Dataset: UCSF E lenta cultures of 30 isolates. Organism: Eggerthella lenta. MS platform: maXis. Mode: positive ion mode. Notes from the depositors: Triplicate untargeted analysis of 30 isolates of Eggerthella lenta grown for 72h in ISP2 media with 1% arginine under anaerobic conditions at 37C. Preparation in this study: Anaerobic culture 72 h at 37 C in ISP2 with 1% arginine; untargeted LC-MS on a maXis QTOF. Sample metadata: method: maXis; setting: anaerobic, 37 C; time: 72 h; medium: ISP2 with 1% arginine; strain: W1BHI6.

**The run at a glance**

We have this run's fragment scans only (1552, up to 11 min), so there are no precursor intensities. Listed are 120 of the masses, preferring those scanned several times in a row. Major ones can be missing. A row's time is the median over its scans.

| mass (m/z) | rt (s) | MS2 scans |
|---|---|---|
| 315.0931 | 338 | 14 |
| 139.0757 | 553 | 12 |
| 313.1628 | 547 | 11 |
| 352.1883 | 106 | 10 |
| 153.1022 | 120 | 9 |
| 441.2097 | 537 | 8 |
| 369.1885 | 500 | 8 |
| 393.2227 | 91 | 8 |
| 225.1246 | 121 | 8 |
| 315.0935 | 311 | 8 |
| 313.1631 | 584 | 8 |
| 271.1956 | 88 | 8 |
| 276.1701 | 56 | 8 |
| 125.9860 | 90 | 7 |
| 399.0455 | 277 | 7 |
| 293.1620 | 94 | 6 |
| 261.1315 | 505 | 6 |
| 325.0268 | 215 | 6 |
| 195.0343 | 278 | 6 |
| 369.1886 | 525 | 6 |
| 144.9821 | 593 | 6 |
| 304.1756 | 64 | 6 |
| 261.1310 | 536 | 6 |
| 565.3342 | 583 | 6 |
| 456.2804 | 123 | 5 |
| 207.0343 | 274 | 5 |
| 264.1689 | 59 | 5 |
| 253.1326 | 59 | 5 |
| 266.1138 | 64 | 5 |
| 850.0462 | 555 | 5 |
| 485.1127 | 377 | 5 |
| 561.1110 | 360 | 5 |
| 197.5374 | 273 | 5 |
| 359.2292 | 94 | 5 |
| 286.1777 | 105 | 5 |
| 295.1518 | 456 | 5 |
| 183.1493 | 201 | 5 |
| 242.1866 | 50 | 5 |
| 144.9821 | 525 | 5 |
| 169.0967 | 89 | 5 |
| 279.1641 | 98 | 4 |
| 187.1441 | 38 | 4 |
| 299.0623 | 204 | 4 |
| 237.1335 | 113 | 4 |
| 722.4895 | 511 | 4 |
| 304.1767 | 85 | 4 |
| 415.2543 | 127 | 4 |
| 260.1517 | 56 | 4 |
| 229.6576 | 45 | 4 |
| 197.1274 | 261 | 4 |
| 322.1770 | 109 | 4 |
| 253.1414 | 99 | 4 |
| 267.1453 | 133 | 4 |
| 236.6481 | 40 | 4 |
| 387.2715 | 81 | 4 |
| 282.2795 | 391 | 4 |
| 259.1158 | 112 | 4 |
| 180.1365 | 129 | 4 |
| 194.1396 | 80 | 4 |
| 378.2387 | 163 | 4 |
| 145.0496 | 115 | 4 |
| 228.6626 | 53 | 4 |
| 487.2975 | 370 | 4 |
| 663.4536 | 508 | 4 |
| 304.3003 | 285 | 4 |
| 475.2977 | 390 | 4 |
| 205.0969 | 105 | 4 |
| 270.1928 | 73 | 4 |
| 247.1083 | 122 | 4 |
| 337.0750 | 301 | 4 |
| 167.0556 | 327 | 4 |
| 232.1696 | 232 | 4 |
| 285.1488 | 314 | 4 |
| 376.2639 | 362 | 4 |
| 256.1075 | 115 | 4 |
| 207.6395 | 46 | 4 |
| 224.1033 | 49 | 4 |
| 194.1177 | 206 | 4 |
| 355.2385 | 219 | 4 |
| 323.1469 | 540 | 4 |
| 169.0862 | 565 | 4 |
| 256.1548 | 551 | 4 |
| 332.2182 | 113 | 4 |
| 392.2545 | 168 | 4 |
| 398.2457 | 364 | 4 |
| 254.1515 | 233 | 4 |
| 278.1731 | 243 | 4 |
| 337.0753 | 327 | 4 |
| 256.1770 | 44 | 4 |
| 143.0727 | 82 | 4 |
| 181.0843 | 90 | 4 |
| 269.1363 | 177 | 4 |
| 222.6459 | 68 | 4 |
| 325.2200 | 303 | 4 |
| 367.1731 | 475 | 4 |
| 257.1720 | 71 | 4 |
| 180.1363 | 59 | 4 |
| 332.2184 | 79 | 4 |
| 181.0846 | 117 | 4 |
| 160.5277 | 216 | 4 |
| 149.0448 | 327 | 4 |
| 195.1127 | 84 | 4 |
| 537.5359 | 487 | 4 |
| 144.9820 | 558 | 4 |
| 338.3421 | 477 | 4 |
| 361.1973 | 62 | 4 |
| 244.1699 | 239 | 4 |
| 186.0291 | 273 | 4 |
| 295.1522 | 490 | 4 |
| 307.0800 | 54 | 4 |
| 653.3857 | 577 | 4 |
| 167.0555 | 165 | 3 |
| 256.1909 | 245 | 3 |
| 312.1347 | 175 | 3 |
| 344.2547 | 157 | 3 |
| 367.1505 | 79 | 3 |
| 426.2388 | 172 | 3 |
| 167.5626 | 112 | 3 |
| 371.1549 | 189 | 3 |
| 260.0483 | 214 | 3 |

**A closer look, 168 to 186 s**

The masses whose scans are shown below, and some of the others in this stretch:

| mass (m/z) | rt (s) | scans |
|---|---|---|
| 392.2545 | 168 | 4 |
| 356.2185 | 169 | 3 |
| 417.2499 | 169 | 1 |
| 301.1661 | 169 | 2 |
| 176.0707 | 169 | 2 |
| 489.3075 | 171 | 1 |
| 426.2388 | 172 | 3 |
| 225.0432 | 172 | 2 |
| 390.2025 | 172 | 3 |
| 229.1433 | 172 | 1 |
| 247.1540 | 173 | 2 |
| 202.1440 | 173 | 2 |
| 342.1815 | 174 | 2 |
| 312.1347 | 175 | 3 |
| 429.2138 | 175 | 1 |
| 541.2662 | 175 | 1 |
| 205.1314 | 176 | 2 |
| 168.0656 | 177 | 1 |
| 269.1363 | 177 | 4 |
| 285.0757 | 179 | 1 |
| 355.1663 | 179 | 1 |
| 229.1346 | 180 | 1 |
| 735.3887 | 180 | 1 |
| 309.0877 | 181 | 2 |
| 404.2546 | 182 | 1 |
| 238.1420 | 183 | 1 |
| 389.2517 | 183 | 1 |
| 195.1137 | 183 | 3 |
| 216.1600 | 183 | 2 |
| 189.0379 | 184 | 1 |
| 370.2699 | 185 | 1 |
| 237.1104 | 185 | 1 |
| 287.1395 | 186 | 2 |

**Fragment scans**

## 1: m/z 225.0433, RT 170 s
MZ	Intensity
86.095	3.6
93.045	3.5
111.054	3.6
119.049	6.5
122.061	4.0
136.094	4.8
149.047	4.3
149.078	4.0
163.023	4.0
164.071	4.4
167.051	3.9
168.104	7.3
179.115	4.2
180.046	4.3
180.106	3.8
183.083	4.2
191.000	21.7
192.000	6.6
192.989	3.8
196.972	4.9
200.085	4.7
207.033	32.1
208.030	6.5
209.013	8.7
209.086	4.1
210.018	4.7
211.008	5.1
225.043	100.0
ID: Mass differences fit H2O to 207.033. By mass alone: 93.045 C5H5N2+.

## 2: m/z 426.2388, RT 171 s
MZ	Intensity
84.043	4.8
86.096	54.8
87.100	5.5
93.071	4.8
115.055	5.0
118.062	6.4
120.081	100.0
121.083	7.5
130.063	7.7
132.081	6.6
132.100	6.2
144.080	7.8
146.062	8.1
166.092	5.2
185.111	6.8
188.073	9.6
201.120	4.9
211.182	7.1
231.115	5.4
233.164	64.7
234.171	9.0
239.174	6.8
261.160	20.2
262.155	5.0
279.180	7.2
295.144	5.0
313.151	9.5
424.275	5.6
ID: [M+H]+ of C24H31N3O4; a weak lead is Phe-Leu-Phe, CC(C)CC(NC(=O)C(N)Cc1ccccc1)C(=O)NC(Cc1ccccc1)C(=O)O or something close to it. Likely class: Polypeptides.
Annotated peaks: m/z 86.096 C5H12N+; m/z 93.071 C7H9+; m/z 115.055 C9H7+; m/z 118.062 C3H8N3O2+; m/z 120.081 C8H10N+; m/z 132.081 C9H10N+; m/z 144.080 C10H10N+; m/z 211.182 C12H23N2O+; m/z 233.164 C14H21N2O+ (loss of C10H11NO3); m/z 234.171 C11H24NO4+ (loss of C13H8N2); m/z 261.160 C15H21N2O2+ (loss of C9H11NO2); m/z 262.155 C14H20N3O2+ (loss of C10H12O2); m/z 295.144 C18H19N2O2+ (loss of C6H13NO2)

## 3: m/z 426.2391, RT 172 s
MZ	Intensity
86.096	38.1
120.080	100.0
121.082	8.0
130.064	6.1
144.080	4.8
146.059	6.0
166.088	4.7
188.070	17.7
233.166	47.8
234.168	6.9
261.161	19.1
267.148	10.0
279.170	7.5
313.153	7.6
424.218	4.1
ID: [M+H]+ of C24H31N3O4; a weak lead is Leu-Phe-Phe, CC(C)CC(N)C(=O)NC(Cc1ccccc1)C(=O)NC(Cc1ccccc1)C(=O)O or something close to it. Likely class: Polypeptides.
Annotated peaks: m/z 86.096 C5H12N+; m/z 120.080 C8H10N+; m/z 188.070 C11H10NO2+; m/z 233.166 C14H21N2O+ (loss of C10H11NO3); m/z 261.161 C15H21N2O2+ (loss of C9H11NO2); m/z 267.148 C17H19N2O+ (loss of C7H13NO3); m/z 279.170 C15H23N2O3+ (loss of C9H9NO)
Chance of each structure for C24H31N3O4 [M+H]+: Leu-Phe-Phe, CC(C)CC(N)C(=O)NC(Cc1ccccc1)C(=O)NC(Cc1ccccc1)C(=O)O 16%; Phe-Leu-Phe, CC(C)CC(NC(=O)C(N)Cc1ccccc1)C(=O)NC(Cc1ccccc1)C(=O)O 6%; Ile-Phe-Phe, CCC(C)C(N)C(=O)NC(Cc1ccccc1)C(=O)NC(Cc1ccccc1)C(=O)O 3%; none of these 75%

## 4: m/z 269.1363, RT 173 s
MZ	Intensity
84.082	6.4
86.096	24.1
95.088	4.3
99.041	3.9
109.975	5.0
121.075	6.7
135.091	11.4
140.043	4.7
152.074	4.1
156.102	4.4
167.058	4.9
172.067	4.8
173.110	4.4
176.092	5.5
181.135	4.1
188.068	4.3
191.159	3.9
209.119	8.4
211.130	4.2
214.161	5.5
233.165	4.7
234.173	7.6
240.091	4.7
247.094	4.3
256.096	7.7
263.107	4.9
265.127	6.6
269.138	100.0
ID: By mass alone: 135.091 C8H11N2+, 86.096 C5H12N+. Commonly read as 86.096 (leucine or isoleucine immonium), though other structures fit.

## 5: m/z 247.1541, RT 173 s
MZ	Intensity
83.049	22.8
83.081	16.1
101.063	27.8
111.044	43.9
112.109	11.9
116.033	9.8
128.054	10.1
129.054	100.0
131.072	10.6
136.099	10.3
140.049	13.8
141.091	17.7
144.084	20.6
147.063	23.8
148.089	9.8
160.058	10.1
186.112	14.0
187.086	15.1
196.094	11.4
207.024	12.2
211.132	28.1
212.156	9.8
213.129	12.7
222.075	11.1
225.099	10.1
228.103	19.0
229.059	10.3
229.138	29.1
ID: Ion formula probably C12H23O5+. Much of the strong signal is not assigned to this ion.

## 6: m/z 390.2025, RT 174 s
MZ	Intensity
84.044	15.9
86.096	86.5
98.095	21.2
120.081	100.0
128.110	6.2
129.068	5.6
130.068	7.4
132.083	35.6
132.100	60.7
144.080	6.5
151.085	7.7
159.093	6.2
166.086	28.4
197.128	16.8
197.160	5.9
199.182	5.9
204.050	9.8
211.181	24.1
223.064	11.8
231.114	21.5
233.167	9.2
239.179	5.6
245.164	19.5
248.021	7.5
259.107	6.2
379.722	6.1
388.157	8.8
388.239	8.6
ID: Likely formula C20H27N3O5 ([M+H]+, ion C20H28N3O5+).
Annotated peaks: m/z 84.044 C4H6NO+; m/z 86.096 C5H12N+; m/z 120.081 C8H10N+; m/z 144.080 C10H10N+; m/z 159.093 C10H11N2+; m/z 166.086 C9H12NO2+; m/z 197.128 C10H17N2O2+ (loss of C10H11NO3); m/z 211.181 C12H23N2O+ (loss of C8H5NO4); m/z 231.114 C13H15N2O2+ (loss of C7H13NO3); m/z 239.179 C18H23+ (loss of C2H5N3O5); m/z 245.164 C15H21N2O+ (loss of C5H7NO4); m/z 259.107 C14H15N2O3+ (loss of C6H13NO2)

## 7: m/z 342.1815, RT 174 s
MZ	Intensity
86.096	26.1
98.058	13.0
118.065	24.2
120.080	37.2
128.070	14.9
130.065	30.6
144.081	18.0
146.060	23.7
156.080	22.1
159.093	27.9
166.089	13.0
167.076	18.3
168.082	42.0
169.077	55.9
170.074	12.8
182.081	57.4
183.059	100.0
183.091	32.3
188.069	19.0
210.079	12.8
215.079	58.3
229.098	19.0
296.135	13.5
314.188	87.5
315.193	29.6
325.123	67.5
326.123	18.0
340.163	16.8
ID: Likely formula C19H23N3O3 ([M+H]+, ion C19H24N3O3+). A better scan would help confirm this.
Annotated peaks: m/z 86.096 C5H12N+; m/z 118.065 C8H8N+; m/z 120.080 C8H10N+; m/z 128.070 C6H10NO2+; m/z 130.065 C9H8N+; m/z 144.081 C10H10N+ (loss of C9H14N2O3); m/z 146.060 C9H8NO+ (loss of C10H16N2O2); m/z 159.093 C10H11N2+ (loss of C9H13NO3); m/z 168.082 C12H10N+ (loss of C7H14N2O3); m/z 169.077 C11H9N2+ (loss of C8H15NO3); m/z 182.081 C9H12NO3+ (loss of C10H12N2); m/z 210.079 C13H10N2O+•; m/z 229.098 C13H13N2O2+ (loss of C6H11NO); m/z 314.188 C18H24N3O2+ (loss of CO)

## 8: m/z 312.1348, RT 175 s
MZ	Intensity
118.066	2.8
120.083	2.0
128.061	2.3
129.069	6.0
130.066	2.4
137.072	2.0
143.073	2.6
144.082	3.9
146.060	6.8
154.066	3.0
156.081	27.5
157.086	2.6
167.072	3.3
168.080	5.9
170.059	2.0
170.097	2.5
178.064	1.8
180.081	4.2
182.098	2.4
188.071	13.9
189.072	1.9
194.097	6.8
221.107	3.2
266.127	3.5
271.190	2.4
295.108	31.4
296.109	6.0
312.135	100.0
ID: Composition C17H18N3O3+; not identified further.
Annotated peaks: m/z 118.066 C8H8N+ (loss of C9H10N2O3); m/z 129.069 C10H9+ (loss of C7H9N3O3); m/z 130.066 C9H8N+ (loss of C8H10N2O3); m/z 137.072 C7H9N2O+ (loss of C10H9NO2); m/z 144.082 C10H10N+ (loss of C7H8N2O3); m/z 146.060 C9H8NO+ (loss of C8H10N2O2); m/z 154.066 C11H8N+ (loss of C6H10N2O3); m/z 156.081 C11H10N+ (loss of C6H8N2O3); m/z 167.072 C12H9N+•; m/z 170.097 C12H12N+ (loss of C5H6N2O3); m/z 178.064 C13H8N+ (loss of C4H10N2O3); m/z 180.081 C13H10N+ (loss of C4H8N2O3); m/z 182.098 C13H12N+ (loss of C4H6N2O3); m/z 188.071 C11H10NO2+ (loss of C6H8N2O); m/z 194.097 C14H12N+ (loss of C3H6N2O3); m/z 221.107 C15H13N2+ (loss of C2H5NO3); m/z 295.108 C17H15N2O3+ (loss of NH3); m/z 312.135 C17H18N3O3+ (precursor)

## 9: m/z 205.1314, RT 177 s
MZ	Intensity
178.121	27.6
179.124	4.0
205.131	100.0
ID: Composition C10H18N2NaO+; not identified further.
Annotated peaks: m/z 178.121 C9H17NNaO+ (loss of HCN); m/z 205.131 C10H18N2NaO+ (precursor)

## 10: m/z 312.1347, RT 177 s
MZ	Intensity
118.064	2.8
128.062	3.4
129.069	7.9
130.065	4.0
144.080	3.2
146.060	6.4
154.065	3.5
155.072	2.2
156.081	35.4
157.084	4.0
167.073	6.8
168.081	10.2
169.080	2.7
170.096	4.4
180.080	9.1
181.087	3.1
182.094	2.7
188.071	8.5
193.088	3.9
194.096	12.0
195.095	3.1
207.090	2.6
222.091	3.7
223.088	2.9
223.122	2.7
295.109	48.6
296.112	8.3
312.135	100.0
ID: Likely formula C17H17N3O3 ([M+H]+, ion C17H18N3O3+).
Annotated peaks: m/z 118.064 C8H8N+ (loss of C9H10N2O3); m/z 129.069 C10H9+ (loss of C7H9N3O3); m/z 130.065 C9H8N+ (loss of C8H10N2O3); m/z 146.060 C9H8NO+ (loss of C8H10N2O2); m/z 154.065 C11H8N+ (loss of C6H10N2O3); m/z 155.072 C8H11O3+ (loss of C9H7N3); m/z 156.081 C11H10N+ (loss of C6H8N2O3); m/z 167.073 C12H9N+•; m/z 168.081 C12H10N+ (loss of C5H8N2O3); m/z 170.096 C12H12N+ (loss of C5H6N2O3); m/z 180.080 C13H10N+ (loss of C4H8N2O3); m/z 188.071 C11H10NO2+ (loss of C6H8N2O); m/z 194.096 C14H12N+ (loss of C3H6N2O3); m/z 222.091 C15H12NO+ (loss of C2H6N2O2); m/z 223.088 C14H11N2O+ (loss of C3H7NO2); m/z 295.109 C17H15N2O3+ (loss of NH3); m/z 312.135 C17H18N3O3+ (precursor)

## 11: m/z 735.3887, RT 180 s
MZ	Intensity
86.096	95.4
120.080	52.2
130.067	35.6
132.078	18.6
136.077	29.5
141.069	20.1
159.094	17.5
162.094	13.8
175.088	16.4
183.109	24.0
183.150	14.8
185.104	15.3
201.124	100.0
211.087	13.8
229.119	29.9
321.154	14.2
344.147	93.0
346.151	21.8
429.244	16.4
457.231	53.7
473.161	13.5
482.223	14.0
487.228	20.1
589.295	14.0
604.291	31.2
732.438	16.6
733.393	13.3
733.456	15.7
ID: Likely formula C35H54N6O11 ([M+H]+, ion C35H55N6O11+). A better scan would help confirm this.
Annotated peaks: m/z 86.096 C5H12N+; m/z 136.077 C8H10NO+; m/z 141.069 C11H9+; m/z 175.088 C10H11N2O+; m/z 183.109 C4H15N4O4+; m/z 183.150 C10H19N2O+; m/z 185.104 C7H13N4O2+; m/z 201.124 C9H17N2O3+; m/z 211.087 C13H11N2O+; m/z 473.161 C17H25N6O10+

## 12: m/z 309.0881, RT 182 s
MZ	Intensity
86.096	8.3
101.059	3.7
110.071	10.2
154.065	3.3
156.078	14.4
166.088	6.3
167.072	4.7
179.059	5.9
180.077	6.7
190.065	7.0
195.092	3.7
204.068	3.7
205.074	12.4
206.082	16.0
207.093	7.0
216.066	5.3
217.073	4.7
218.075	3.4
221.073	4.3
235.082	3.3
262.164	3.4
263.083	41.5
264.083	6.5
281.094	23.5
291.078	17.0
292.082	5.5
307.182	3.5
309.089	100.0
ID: Likely formula C17H12N2O4 ([M+H]+, ion C17H13N2O4+).
Annotated peaks: m/z 154.065 C11H8N+ (loss of C6H5NO4); m/z 179.059 C9H9NO3+•; m/z 190.065 C14H8N+ (loss of C3H5NO4); m/z 195.092 C13H11N2+ (loss of C4H2O4); m/z 207.093 C14H11N2+ (loss of C3H2O4); m/z 216.066 C12H10NO3+ (loss of C5H3NO); m/z 221.073 C14H9N2O+ (loss of C3H4O3); m/z 263.083 C16H11N2O2+ (loss of CH2O2); m/z 281.094 C16H13N2O3+ (loss of CO); m/z 291.078 C17H11N2O3+ (loss of H2O); m/z 309.089 C17H13N2O4+ (precursor)
Chance of each structure for C17H12N2O4 [M+H]+: Flazin, O=C(O)c1cc2c([nH]c3ccccc32)c(-c2ccc(CO)o2)n1 52%; O=C1c2ncccc2-c2[nH]c(=O)c3cc(CO)c(CO)cc3c21 3%; none of these 45%

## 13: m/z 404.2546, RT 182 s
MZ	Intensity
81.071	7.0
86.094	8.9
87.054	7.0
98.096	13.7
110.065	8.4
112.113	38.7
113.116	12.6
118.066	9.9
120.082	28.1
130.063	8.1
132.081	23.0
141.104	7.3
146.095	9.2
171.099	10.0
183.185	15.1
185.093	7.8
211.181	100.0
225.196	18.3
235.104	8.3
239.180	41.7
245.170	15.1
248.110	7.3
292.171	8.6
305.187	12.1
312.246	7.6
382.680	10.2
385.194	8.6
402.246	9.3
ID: Ion formula probably C22H34N3O4+.
Annotated peaks: m/z 81.071 C6H9+; m/z 98.096 C6H12N+; m/z 112.113 C7H14N+; m/z 118.066 C8H8N+; m/z 132.081 C9H10N+; m/z 183.185 C11H23N2+; m/z 185.093 C8H13N2O3+; m/z 211.181 C12H23N2O+ (loss of C10H11NO3); m/z 225.196 C13H25N2O+ (loss of C9H9NO3); m/z 239.180 C18H23+ (loss of C4H11N3O4); m/z 292.171 C20H22NO+; m/z 305.187 C17H25N2O3+ (loss of C5H9NO)
Chance of each structure for C22H33N3O4 [M+H]+: CC(C)C(N)C(=O)NCC1CCC(C(=O)NC(Cc2ccccc2)C(=O)O)CC1 38%; none of these 62%

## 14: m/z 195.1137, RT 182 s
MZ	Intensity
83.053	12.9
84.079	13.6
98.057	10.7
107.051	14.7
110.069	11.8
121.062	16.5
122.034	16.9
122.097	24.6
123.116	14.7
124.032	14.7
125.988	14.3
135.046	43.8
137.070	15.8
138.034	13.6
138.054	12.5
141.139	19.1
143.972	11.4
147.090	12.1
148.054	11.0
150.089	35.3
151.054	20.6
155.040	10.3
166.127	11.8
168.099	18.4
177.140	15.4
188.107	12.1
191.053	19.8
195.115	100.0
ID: Ion formula probably C10H15N2O2+. A better scan would help confirm this. Much of the strong signal is not assigned to this ion.

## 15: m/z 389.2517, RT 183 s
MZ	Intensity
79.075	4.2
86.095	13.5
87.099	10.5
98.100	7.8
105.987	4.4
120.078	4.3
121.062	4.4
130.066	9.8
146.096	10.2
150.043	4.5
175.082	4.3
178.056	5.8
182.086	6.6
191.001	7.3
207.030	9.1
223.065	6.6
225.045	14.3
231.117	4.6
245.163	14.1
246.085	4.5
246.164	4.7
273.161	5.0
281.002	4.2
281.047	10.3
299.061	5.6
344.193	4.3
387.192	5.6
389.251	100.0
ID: Mass differences fit C2H7N to 344.193. By mass alone: 146.096 C10H12N+, 130.066 C9H8N+. Commonly read as 130.066 (indole methylene), though other structures fit.

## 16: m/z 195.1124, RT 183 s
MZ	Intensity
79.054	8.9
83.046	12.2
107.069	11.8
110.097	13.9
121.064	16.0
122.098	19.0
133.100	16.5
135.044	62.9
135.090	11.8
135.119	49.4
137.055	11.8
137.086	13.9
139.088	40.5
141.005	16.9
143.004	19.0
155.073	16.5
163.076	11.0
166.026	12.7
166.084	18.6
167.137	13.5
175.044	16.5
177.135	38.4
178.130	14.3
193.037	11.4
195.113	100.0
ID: Ion formula probably C10H15N2O2+. A better scan would help confirm this.

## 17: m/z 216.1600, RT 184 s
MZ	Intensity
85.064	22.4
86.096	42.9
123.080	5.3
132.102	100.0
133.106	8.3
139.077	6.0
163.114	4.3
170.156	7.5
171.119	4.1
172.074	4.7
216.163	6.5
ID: Likely formula C11H21NO3 ([M+H]+, ion C11H22NO3+). A better scan would help confirm this.
Annotated peaks: m/z 86.096 C5H12N+ (loss of C6H10O3); m/z 123.080 C8H11O+; m/z 132.102 C6H14NO2+ (loss of C5H8O); m/z 139.077 C8H11O2+

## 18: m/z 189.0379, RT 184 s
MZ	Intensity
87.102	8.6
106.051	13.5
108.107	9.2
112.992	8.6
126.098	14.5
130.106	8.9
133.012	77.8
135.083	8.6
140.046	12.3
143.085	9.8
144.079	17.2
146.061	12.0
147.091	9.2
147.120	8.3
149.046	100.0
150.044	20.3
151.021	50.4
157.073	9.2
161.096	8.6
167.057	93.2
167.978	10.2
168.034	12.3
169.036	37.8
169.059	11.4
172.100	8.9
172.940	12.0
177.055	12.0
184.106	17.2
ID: Reads as siloxane background ion.

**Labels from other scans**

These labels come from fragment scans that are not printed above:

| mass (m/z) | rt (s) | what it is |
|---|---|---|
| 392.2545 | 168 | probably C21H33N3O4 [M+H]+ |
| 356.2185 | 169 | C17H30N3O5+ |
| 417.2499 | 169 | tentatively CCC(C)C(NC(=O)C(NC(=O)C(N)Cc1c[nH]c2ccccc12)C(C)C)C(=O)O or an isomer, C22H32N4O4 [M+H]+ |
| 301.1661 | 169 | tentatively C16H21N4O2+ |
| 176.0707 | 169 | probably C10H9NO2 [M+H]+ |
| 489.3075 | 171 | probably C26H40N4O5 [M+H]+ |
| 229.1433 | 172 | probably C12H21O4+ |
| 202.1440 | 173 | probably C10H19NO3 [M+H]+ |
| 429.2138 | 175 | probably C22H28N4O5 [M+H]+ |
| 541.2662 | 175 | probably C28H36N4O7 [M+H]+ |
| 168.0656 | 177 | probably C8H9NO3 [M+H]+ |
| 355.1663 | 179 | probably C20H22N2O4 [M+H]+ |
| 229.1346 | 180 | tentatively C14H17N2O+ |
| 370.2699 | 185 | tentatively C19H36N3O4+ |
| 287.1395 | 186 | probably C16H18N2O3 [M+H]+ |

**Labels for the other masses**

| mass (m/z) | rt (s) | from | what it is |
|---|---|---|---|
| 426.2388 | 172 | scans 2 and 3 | tentatively Phe-Leu-Phe or an isomer, C24H31N3O4 [M+H]+ |
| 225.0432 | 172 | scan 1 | unknown |
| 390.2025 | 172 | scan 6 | probably C20H27N3O5 [M+H]+ |
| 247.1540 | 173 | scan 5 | tentatively C12H23O5+ (the spectrum may be mixed) |
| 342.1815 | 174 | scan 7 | probably C19H23N3O3 [M+H]+ |
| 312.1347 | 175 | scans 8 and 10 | probably C17H17N3O3 [M+H]+ |
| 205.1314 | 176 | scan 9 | C10H18N2NaO+ |
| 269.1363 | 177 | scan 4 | unknown |
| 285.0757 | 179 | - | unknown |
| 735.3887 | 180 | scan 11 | probably C35H54N6O11 [M+H]+ |
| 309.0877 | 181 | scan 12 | probably C17H12N2O4 [M+H]+ |
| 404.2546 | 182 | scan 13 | tentatively C22H34N3O4+ |
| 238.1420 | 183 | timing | probably [M+Na]+ of the molecule that gives 216.1600 (C11H21NO3) |
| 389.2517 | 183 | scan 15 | unknown |
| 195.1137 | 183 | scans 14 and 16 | tentatively C10H15N2O2+ (the spectrum may be mixed) |
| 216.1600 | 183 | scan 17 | probably C11H21NO3 [M+H]+ |
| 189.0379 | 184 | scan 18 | probably a siloxane background ion |
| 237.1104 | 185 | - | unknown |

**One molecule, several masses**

- At 183 s, 2 masses probably come from one molecule, C11H21NO3: 216.1600 [M+H]+ and 238.1420 [M+Na]+.